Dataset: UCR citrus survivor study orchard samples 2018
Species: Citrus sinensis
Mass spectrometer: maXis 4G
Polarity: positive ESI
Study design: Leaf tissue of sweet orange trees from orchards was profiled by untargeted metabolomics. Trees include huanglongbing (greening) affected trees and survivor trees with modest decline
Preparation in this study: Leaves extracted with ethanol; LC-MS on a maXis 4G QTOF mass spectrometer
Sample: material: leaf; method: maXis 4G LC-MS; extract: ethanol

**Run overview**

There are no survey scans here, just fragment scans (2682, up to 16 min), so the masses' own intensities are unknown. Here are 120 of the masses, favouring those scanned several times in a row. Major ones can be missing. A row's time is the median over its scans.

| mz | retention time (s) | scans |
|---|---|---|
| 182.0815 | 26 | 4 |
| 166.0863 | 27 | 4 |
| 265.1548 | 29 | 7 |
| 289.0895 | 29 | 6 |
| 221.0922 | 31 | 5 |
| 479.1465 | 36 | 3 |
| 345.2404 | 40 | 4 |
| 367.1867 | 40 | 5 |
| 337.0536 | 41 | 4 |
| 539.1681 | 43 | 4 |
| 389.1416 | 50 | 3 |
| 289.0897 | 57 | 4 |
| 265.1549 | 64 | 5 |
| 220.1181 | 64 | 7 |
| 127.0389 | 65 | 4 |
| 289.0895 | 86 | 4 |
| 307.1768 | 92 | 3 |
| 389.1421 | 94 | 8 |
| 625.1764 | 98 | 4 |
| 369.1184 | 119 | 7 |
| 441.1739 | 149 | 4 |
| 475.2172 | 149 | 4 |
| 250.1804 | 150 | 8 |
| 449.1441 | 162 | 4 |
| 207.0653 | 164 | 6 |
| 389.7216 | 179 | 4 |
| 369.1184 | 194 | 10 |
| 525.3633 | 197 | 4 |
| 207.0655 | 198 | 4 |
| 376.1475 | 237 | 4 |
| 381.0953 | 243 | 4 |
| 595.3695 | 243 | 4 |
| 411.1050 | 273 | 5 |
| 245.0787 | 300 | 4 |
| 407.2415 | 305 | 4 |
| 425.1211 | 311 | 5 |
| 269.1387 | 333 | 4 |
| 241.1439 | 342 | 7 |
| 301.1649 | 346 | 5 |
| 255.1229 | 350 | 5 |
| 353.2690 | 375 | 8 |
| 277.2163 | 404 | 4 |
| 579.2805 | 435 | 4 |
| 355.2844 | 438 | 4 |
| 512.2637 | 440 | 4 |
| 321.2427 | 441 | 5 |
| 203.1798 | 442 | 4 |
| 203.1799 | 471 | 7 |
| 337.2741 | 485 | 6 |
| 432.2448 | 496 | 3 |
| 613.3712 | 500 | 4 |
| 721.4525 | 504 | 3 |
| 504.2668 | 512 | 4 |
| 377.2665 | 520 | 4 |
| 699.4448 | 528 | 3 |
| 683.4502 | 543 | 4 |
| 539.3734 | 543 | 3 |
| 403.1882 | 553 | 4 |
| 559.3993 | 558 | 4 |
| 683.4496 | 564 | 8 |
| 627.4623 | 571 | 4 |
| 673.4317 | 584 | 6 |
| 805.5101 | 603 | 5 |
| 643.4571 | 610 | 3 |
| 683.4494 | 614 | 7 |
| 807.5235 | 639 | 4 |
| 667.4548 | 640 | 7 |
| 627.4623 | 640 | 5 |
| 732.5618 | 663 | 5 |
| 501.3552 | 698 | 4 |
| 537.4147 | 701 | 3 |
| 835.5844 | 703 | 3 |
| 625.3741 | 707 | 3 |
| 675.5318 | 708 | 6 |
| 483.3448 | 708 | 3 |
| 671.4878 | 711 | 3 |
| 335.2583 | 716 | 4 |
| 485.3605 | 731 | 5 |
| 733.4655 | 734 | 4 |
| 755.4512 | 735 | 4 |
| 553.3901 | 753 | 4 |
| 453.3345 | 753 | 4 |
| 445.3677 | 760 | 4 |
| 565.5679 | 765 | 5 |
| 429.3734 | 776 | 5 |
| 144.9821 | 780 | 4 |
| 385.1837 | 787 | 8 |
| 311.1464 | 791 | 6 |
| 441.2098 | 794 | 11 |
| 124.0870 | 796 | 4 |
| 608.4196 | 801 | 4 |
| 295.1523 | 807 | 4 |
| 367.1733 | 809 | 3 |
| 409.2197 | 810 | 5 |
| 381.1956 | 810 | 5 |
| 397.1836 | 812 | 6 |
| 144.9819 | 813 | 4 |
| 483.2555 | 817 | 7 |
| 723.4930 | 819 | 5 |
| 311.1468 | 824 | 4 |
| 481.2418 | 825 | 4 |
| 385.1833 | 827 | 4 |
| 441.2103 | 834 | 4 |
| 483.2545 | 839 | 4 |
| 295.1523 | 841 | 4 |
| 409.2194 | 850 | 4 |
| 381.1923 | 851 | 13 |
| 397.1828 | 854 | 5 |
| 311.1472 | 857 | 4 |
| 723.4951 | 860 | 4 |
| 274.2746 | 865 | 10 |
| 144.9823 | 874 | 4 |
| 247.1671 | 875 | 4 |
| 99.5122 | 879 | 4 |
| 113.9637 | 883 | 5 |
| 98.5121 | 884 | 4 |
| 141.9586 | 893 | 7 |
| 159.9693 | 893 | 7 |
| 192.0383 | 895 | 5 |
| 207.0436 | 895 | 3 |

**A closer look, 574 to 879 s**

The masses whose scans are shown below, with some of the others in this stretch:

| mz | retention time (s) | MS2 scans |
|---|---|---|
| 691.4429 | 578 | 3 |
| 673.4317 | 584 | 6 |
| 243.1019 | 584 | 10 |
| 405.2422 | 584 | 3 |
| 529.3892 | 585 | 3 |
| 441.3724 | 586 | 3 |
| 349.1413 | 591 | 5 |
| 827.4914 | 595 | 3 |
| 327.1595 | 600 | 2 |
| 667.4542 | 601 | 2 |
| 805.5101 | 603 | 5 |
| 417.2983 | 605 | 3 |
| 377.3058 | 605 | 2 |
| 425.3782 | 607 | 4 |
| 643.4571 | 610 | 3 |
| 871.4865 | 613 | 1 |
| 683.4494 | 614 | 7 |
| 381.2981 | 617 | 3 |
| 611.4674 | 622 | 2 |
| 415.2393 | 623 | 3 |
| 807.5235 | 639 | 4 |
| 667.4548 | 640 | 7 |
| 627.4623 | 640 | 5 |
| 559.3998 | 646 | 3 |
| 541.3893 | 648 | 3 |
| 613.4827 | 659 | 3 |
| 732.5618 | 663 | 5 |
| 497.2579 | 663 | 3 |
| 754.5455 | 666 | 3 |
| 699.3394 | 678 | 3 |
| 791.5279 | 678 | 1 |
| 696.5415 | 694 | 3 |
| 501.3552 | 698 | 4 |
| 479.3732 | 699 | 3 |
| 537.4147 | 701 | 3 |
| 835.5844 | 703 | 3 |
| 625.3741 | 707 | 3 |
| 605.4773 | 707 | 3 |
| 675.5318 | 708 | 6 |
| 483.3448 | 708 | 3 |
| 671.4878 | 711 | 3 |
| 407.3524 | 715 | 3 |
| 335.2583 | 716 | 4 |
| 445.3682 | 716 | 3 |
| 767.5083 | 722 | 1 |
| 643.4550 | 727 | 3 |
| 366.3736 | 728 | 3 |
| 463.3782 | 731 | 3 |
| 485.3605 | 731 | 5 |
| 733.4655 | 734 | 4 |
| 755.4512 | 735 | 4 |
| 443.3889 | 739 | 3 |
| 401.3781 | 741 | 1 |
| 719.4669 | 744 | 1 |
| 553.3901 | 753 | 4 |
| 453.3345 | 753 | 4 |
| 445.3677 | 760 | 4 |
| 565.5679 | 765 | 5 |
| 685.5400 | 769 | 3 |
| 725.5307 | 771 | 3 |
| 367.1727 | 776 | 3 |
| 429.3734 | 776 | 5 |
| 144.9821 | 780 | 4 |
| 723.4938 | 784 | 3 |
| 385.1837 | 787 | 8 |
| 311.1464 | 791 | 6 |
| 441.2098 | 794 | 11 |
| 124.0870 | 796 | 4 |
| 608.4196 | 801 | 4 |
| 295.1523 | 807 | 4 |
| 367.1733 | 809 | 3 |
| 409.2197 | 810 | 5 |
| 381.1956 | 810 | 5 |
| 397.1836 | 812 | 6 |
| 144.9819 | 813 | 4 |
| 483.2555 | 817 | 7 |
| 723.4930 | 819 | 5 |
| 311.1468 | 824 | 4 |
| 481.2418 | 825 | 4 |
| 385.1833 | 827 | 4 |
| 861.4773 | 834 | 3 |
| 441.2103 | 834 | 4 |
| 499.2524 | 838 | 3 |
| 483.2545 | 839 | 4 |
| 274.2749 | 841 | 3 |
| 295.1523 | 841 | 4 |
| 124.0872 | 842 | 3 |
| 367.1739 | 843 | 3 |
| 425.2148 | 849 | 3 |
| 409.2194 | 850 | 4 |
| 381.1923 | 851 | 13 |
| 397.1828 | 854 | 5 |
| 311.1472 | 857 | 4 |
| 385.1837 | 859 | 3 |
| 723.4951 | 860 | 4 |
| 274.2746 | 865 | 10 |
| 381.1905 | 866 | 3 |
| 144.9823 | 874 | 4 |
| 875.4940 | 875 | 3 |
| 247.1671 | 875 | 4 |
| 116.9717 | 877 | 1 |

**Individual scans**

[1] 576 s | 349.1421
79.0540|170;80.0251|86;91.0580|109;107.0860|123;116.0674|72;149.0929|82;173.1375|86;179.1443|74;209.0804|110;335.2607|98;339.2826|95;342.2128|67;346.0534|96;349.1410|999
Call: Fragments with one fitting formula: 107.0860 C8H11+, 79.0540 C6H7+.

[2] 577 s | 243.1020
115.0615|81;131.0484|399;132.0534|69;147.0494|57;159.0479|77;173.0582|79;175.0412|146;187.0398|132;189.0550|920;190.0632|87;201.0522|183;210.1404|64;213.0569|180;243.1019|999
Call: Ion formula C15H15O3+; adduct and structure open. This scan alone may not settle the call. (p = 0.97).
Chance of each structure: Meranzin, COc1ccc2ccc(=O)oc2c1CC(O)C(C)(C)O as [M+H-2H2O]+: 13%; Micromarin F, COc1ccc2ccc(=O)oc2c1CC=C(C)CO as [M+H-H2O]+: 6%; Auraptenol, C=C(C)C(O)Cc1c(OC)ccc2ccc(=O)oc12 as [M+H-H2O]+: 4%; something else: 77%
Fragment ions: 131.0484 = C9H7O+; 187.0398 = C11H7O3+ loss of C4H8; 189.0550 = C11H9O3+ loss of C4H6; 243.1019 = C15H15O3+ precursor

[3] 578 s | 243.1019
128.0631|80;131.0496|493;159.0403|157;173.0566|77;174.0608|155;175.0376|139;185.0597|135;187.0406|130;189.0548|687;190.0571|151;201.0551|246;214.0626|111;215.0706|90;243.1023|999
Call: Ion formula C15H15O3+; adduct and structure open. This scan alone may not settle the call. (p = 0.98).
Chance of each structure for C15H16O4 [M+H-H2O]+: Auraptenol, C=C(C)C(O)Cc1c(OC)ccc2ccc(=O)oc12: 19%; something else: 81%
Fragment ions: 131.0496 = C9H7O+; 185.0597 = C12H9O2+ loss of C3H6O; 189.0548 = C11H9O3+ loss of C4H6; 201.0551 = C12H9O3+ loss of C3H6; 214.0626 = C13H10O3+•; 215.0706 = C13H11O3+ loss of C2H4; 243.1023 = C15H15O3+ precursor

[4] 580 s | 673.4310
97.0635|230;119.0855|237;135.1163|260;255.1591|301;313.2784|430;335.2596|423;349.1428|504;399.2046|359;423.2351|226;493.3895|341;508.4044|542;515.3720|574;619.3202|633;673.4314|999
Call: Ion formula probably C39H61O9+. Another ion of the same compound would help confirm this.

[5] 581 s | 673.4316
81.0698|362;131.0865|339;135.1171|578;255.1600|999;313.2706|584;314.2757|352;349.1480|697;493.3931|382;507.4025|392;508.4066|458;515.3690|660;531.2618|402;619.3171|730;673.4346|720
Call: Fragments with one fitting formula: 135.1171 C10H15+, 81.0698 C6H9+.

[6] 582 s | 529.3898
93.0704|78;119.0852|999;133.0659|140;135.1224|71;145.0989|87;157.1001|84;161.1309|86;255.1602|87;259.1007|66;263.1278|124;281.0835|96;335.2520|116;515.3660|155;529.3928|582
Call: Fragments with one fitting formula: 119.0852 C9H11+, 93.0704 C7H9+.

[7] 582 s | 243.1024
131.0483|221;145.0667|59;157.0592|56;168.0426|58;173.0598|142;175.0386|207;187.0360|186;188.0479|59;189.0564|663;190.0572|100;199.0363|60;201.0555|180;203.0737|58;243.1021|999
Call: Ion formula C15H15O3+; adduct and structure open. This scan alone may not settle the call.

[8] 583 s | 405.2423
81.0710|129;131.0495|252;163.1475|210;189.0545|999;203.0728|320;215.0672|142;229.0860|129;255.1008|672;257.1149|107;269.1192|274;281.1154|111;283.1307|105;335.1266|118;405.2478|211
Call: Fragments with one fitting formula: 163.1475 C12H19+.

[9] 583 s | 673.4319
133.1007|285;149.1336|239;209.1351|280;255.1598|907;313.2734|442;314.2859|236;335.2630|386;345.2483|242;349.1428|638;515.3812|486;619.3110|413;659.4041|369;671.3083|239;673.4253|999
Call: Fragments with one fitting formula: 133.1007 C10H13+.

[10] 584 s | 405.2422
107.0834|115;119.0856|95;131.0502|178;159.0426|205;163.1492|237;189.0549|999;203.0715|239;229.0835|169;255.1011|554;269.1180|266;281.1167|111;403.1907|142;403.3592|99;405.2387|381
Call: Fragments with one fitting formula: 119.0856 C9H11+.

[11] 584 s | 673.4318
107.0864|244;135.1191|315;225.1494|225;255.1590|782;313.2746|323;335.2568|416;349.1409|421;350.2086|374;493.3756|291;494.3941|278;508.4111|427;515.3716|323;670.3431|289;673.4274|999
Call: Ion formula probably C39H61O9+. Another ion of the same compound would help confirm this.

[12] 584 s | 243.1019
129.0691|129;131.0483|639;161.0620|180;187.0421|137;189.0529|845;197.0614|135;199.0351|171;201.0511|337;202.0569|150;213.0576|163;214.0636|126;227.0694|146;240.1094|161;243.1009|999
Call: Ion formula C15H15O3+; adduct and structure open.

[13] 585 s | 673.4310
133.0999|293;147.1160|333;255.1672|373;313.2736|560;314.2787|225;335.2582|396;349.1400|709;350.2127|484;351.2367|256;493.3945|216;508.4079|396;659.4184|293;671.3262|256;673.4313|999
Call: Ion formula probably C39H61O9+. Another ion of the same compound would help confirm this.

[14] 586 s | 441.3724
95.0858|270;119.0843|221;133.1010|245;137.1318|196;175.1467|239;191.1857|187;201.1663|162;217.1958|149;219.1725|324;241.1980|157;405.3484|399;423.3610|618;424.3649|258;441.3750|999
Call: Ion formula C30H49O2+; adduct and structure open.

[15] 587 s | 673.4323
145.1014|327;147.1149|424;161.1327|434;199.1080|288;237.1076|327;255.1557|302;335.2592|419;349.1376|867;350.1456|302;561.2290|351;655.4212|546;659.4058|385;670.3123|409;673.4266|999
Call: Mass differences fit H2O to 655.4212. Fragments with one fitting formula: 161.1327 C12H17+, 145.1014 C11H13+.

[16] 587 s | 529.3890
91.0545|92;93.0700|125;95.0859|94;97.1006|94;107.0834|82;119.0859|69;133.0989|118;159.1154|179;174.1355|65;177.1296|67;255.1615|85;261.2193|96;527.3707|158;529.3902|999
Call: Ion formula probably C33H53O5+.

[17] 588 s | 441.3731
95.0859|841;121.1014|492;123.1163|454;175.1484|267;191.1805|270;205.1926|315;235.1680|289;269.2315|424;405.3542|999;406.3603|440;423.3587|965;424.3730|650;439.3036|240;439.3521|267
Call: Fragments with one fitting formula: 123.1163 C9H15+, 121.1014 C9H13+, 95.0859 C7H11+.

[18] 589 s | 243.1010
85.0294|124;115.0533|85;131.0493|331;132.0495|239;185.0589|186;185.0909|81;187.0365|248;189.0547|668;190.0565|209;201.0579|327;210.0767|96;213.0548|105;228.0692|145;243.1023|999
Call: Ion formula C15H15O3+; adduct and structure open. This scan alone may not settle the call.

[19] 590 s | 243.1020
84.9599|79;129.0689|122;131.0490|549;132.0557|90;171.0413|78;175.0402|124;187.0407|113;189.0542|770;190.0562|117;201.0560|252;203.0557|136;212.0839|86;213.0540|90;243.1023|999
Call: Ion formula C15H15O3+; adduct and structure open. This scan alone may not settle the call. (p = 0.97).
Chance of each structure: Auraptenol, C=C(C)C(O)Cc1c(OC)ccc2ccc(=O)oc12 as [M+H-H2O]+: 18%; 7-prop-2-enoxy-8-prop-2-enylchromen-2-one, C=CCOc1ccc2ccc(=O)oc2c1CC=C as [M+H]+: 6%; Micromarin F, COc1ccc2ccc(=O)oc2c1CC=C(C)CO as [M+H-H2O]+: 5%; something else: 71%
Fragment ions: 129.0689 = C10H9+; 131.0490 = C9H7O+; 189.0542 = C11H9O3+ loss of C4H6; 212.0839 = C14H12O2+•; 213.0540 = C13H9O3+ loss of C2H6; 243.1023 = C15H15O3+ precursor

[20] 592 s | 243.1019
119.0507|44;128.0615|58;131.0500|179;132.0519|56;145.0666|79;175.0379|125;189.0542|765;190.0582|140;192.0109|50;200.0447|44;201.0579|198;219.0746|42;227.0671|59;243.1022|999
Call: Likely formula C15H14O3 ([M+H]+, ion C15H15O3+). This scan alone may not settle the call. (p = 0.73).
Chance of each structure: Auraptenol, C=C(C)C(O)Cc1c(OC)ccc2ccc(=O)oc12 as [M+H-H2O]+: 13%; Meranzin, COc1ccc2ccc(=O)oc2c1CC(O)C(C)(C)O as [M+H-2H2O]+: 6%; Micromarin F, COc1ccc2ccc(=O)oc2c1CC=C(C)CO as [M+H-H2O]+: 4%; 8-(2,3-dihydroxypentyl)-7-methoxychromen-2-one, CCC(O)C(O)Cc1c(OC)ccc2ccc(=O)oc12 as [M+H-2H2O]+: 3%; something else: 74%
Fragment ions: 131.0500 = C9H7O+; 175.0379 = C10H7O3+ loss of C5H8; 189.0542 = C11H9O3+ loss of C4H6; 243.1022 = C15H15O3+ precursor

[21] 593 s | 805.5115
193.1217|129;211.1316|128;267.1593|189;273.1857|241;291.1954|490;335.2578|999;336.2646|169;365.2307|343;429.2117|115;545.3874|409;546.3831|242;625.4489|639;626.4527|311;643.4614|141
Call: Mass differences fit C6H12O6 to 625.4489.

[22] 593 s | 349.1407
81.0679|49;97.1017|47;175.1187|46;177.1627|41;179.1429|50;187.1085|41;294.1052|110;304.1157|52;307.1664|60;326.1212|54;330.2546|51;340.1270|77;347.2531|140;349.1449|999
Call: Fragments with one fitting formula: 97.1017 C7H13+.

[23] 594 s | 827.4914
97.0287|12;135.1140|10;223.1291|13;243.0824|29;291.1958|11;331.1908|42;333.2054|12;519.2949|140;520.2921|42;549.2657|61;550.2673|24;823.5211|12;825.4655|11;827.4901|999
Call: Fragments with one fitting formula: 97.0287 C5H5O2+.

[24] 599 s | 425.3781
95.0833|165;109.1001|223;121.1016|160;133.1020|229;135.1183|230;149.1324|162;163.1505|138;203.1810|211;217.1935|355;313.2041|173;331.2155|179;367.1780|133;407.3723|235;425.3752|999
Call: Ion formula C30H49O+; adduct and structure open.

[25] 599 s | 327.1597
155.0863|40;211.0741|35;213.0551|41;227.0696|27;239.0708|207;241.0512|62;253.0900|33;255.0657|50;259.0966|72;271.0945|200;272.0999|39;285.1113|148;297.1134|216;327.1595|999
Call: Ion formula C20H23O4+; adduct and structure open. This scan alone may not settle the call.

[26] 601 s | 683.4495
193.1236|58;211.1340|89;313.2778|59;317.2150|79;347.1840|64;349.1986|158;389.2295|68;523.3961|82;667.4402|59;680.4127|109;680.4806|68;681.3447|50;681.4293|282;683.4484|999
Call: Ion formula probably C39H64NaO8+. The call may need more than this one scan.

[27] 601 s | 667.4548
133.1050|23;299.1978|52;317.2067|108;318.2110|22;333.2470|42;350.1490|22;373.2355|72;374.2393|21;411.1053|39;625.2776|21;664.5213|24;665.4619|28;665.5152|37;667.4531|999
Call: Ion formula probably C39H64NaO7+.

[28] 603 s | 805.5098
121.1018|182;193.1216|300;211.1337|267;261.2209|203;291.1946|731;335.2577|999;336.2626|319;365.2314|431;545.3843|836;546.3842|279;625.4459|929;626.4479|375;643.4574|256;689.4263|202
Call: Mass differences fit C6H10O5 to 643.4574, C6H12O6 to 625.4459.

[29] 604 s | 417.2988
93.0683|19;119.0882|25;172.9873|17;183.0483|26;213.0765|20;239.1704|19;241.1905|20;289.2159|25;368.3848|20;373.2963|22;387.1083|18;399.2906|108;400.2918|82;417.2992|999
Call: Ion formula probably C24H42NaO4+. This scan alone may not settle the call.

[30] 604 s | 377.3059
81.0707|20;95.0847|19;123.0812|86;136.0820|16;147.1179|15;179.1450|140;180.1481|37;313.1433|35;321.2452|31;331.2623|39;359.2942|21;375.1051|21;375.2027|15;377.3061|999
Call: Ion formula C24H41O3+; adduct and structure open. This scan alone may not settle the call.

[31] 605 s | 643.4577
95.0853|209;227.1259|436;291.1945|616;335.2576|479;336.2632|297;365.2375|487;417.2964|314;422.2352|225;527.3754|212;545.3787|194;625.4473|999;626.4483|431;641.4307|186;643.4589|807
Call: Ion formula probably C39H63O7+.

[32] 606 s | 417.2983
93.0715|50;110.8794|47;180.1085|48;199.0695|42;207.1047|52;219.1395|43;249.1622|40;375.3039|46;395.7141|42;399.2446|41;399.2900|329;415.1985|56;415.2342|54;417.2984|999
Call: Ion formula probably C24H42NaO4+. This scan alone may not settle the call.

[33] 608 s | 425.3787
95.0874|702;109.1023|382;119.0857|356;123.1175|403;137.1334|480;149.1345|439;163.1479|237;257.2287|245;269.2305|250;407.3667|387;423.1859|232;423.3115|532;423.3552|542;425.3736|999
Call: Mass differences fit H2O to 407.3667. Fragments with one fitting formula: 163.1479 C12H19+, 119.0857 C9H11+.

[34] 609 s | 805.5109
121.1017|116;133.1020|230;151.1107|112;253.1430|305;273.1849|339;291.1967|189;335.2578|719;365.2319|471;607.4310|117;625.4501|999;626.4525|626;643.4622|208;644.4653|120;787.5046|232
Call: Not annotated.

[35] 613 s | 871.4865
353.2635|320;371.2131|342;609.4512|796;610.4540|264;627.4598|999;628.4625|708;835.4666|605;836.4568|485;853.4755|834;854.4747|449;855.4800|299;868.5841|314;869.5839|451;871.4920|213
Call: Mass differences fit H2O to 853.4755, 2 H2O to 835.4666.

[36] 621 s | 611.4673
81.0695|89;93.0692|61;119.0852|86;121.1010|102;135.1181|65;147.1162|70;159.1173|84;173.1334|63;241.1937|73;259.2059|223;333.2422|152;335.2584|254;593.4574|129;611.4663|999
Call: Ion formula C39H63O5+; adduct and structure open. (p = 0.99).
Fragment ions: 81.0695 = C6H9+; 93.0692 = C7H9+; 119.0852 = C9H11+; 121.1010 = C9H13+; 147.1162 = C11H15+; 159.1173 = C12H15+; 259.2059 = C18H27O+; 333.2422 = C21H33O3+; 335.2584 = C21H35O3+; 593.4574 = C39H61O4+ loss of H2O; 611.4663 = C39H63O5+ precursor

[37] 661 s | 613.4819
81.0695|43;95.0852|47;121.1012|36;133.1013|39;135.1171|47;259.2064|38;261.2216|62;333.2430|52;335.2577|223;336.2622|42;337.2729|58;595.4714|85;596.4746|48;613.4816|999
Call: Ion formula C39H65O5+; adduct and structure open. (p = 1.00).
Fragment ions: 81.0695 = C6H9+; 95.0852 = C7H11+; 121.1012 = C9H13+; 133.1013 = C10H13+; 135.1171 = C10H15+; 259.2064 = C18H27O+; 261.2216 = C18H29O+; 333.2430 = C21H33O3+; 335.2577 = C21H35O3+; 337.2729 = C21H37O3+; 595.4714 = C39H63O4+ loss of H2O; 613.4816 = C39H65O5+ precursor

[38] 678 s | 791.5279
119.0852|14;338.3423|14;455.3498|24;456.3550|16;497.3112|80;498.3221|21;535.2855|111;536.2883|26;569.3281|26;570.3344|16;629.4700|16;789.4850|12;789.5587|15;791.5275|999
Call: Fragments with one fitting formula: 119.0852 C9H11+.

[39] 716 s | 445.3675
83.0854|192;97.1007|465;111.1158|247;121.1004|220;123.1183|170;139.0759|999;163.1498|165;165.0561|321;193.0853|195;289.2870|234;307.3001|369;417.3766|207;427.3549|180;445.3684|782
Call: Ion formula C29H49O3+; adduct and structure open. (p = 0.91).
Fragment ions: 83.0854 = C6H11+; 97.1007 = C7H13+; 111.1158 = C8H15+; 121.1004 = C9H13+; 139.0759 = C8H11O2+; 193.0853 = C11H13O3+; 307.3001 = C21H39O+; 445.3684 = C29H49O3+ precursor

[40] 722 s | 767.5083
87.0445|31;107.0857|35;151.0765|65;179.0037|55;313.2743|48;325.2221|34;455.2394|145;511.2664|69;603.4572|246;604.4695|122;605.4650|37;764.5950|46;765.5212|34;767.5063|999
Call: Fragments with one fitting formula: 107.0857 C8H11+, 87.0445 C4H7O2+.

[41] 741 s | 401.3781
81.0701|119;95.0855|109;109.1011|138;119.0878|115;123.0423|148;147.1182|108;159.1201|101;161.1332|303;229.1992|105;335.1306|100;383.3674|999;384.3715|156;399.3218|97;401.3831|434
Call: Ion formula C28H49O+; adduct and structure open. (p = 0.99). Likely class: Steroids and steroid derivatives.
Chance of each structure for C28H48O [M+H]+: Campesterol, CC(C)C(C)CCC(C)C1CCC2C3CC=C4CC(O)CCC4(C)C3CCC12C: 25%; Fungisterol, CC(C)C(C)CCC(C)C1CCC2C3=CCC4CC(O)CCC4(C)C3CCC21C: 11%; 4alpha-methyl-5alpha-cholest-8-en-3beta-ol, CC(C)CCCC(C)C1CCC2C3=C(CCC21C)C1(C)CCC(O)C(C)C1CC3: 11%; CC(C)CCCC(C)C1CCC2C3=CCC4C(C)C(O)CCC4(C)C3CCC21C: 9%; CC(C)C(C)CCC(C)C1CCC2=C3CCC4CC(O)CCC4(C)C3CCC21C: 5%; something else: 39%
Fragment ions: 81.0701 = C6H9+; 95.0855 = C7H11+; 109.1011 = C8H13+; 161.1332 = C12H17+; 383.3674 = C28H47+ loss of H2O

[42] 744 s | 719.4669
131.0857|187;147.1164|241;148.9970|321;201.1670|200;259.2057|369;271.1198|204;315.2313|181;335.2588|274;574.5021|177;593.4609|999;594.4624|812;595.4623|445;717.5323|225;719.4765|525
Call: Fragments with one fitting formula: 147.1164 C11H15+, 131.0857 C10H11+.

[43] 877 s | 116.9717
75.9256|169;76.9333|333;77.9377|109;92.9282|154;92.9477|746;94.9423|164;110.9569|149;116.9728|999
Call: Reads as inorganic or metal-containing ion. (p = 0.80)

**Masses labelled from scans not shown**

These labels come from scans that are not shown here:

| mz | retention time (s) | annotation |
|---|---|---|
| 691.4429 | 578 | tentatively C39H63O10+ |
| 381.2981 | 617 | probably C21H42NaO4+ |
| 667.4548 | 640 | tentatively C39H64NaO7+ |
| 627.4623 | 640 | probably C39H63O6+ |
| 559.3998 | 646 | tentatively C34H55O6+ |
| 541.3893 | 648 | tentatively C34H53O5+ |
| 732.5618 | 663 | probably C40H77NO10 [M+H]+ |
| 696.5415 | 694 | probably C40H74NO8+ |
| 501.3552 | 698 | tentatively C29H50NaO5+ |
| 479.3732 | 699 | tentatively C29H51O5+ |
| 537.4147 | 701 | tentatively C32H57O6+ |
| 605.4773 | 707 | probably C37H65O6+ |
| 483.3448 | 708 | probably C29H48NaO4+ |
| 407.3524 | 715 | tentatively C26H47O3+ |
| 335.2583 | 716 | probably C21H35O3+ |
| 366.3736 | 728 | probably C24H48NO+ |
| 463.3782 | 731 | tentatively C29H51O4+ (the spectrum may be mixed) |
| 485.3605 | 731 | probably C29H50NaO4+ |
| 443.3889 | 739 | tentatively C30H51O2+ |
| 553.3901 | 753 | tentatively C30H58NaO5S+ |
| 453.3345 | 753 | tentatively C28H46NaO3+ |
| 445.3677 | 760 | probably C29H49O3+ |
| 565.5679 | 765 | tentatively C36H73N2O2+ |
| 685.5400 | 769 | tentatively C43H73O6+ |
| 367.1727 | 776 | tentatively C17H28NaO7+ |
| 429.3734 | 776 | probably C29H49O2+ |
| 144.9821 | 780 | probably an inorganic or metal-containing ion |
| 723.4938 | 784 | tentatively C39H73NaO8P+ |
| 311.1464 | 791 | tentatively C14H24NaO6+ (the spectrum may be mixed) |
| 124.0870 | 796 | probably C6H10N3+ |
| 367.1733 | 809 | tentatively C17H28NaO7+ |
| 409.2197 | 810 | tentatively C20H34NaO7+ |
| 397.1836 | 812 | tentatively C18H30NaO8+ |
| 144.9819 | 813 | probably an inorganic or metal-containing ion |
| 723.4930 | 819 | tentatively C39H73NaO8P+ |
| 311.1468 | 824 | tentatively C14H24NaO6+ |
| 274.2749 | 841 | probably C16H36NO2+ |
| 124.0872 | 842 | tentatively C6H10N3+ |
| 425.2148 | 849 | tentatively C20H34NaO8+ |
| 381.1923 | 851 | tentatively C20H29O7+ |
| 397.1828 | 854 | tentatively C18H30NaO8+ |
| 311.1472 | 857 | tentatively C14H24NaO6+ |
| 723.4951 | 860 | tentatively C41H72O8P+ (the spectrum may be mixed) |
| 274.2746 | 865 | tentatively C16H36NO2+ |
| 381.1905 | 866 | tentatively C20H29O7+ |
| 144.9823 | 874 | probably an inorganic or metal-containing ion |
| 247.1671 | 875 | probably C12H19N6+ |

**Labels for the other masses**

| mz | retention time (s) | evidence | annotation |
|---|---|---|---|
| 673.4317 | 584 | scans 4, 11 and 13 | tentatively C39H61O9+ |
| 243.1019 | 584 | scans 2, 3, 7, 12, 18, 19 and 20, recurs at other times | probably C15H14O3 [M+H]+ (perhaps background, or a peak's tail) |
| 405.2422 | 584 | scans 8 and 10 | unassigned |
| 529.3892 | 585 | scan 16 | tentatively C33H53O5+ |
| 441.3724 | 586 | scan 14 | probably C30H49O2+ |
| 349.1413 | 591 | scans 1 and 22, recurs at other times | unassigned (perhaps background, or a peak's tail) |
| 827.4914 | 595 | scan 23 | unassigned |
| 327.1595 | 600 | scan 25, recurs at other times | probably C20H23O4+ (perhaps background, or a peak's tail) |
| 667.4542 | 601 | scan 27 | tentatively C39H64NaO7+ |
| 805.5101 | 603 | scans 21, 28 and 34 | unassigned |
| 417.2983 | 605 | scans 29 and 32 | tentatively C24H42NaO4+ |
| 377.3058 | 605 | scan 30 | probably C24H41O3+ |
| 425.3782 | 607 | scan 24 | probably C30H49O+ |
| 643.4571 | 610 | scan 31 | tentatively C39H63O7+ |
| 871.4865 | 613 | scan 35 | unassigned |
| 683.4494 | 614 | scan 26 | tentatively C39H64NaO8+ |
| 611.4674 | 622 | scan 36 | C39H63O5+ |
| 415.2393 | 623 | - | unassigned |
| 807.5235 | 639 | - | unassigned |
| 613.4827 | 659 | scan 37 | C39H65O5+ |
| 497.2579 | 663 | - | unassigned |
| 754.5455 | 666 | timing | probably [M+Na]+ of the molecule that gives 732.5618 (C40H77NO10) |
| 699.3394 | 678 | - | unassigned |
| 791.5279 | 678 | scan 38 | unassigned |
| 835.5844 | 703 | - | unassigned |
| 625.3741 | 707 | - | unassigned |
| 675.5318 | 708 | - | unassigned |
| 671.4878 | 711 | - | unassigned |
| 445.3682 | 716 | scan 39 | C29H49O3+ |
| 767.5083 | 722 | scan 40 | unassigned |
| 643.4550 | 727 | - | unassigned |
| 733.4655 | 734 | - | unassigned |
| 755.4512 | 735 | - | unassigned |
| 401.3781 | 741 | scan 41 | C28H49O+ |
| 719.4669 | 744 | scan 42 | unassigned |
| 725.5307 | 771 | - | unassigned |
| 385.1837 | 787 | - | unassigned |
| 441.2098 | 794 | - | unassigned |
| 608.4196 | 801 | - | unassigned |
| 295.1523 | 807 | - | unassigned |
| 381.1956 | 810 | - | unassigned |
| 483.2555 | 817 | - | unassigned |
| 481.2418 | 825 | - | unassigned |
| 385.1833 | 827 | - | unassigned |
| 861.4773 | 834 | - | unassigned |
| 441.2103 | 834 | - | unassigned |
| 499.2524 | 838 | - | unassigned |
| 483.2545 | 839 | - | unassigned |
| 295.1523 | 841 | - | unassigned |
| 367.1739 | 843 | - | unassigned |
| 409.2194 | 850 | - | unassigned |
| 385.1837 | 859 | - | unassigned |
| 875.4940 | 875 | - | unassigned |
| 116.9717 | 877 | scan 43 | probably an inorganic or metal-containing ion |

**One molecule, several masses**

- At 663 s, 2 masses probably come from one molecule, C40H77NO10: 732.5618 [M+H]+ and 754.5455 [M+Na]+.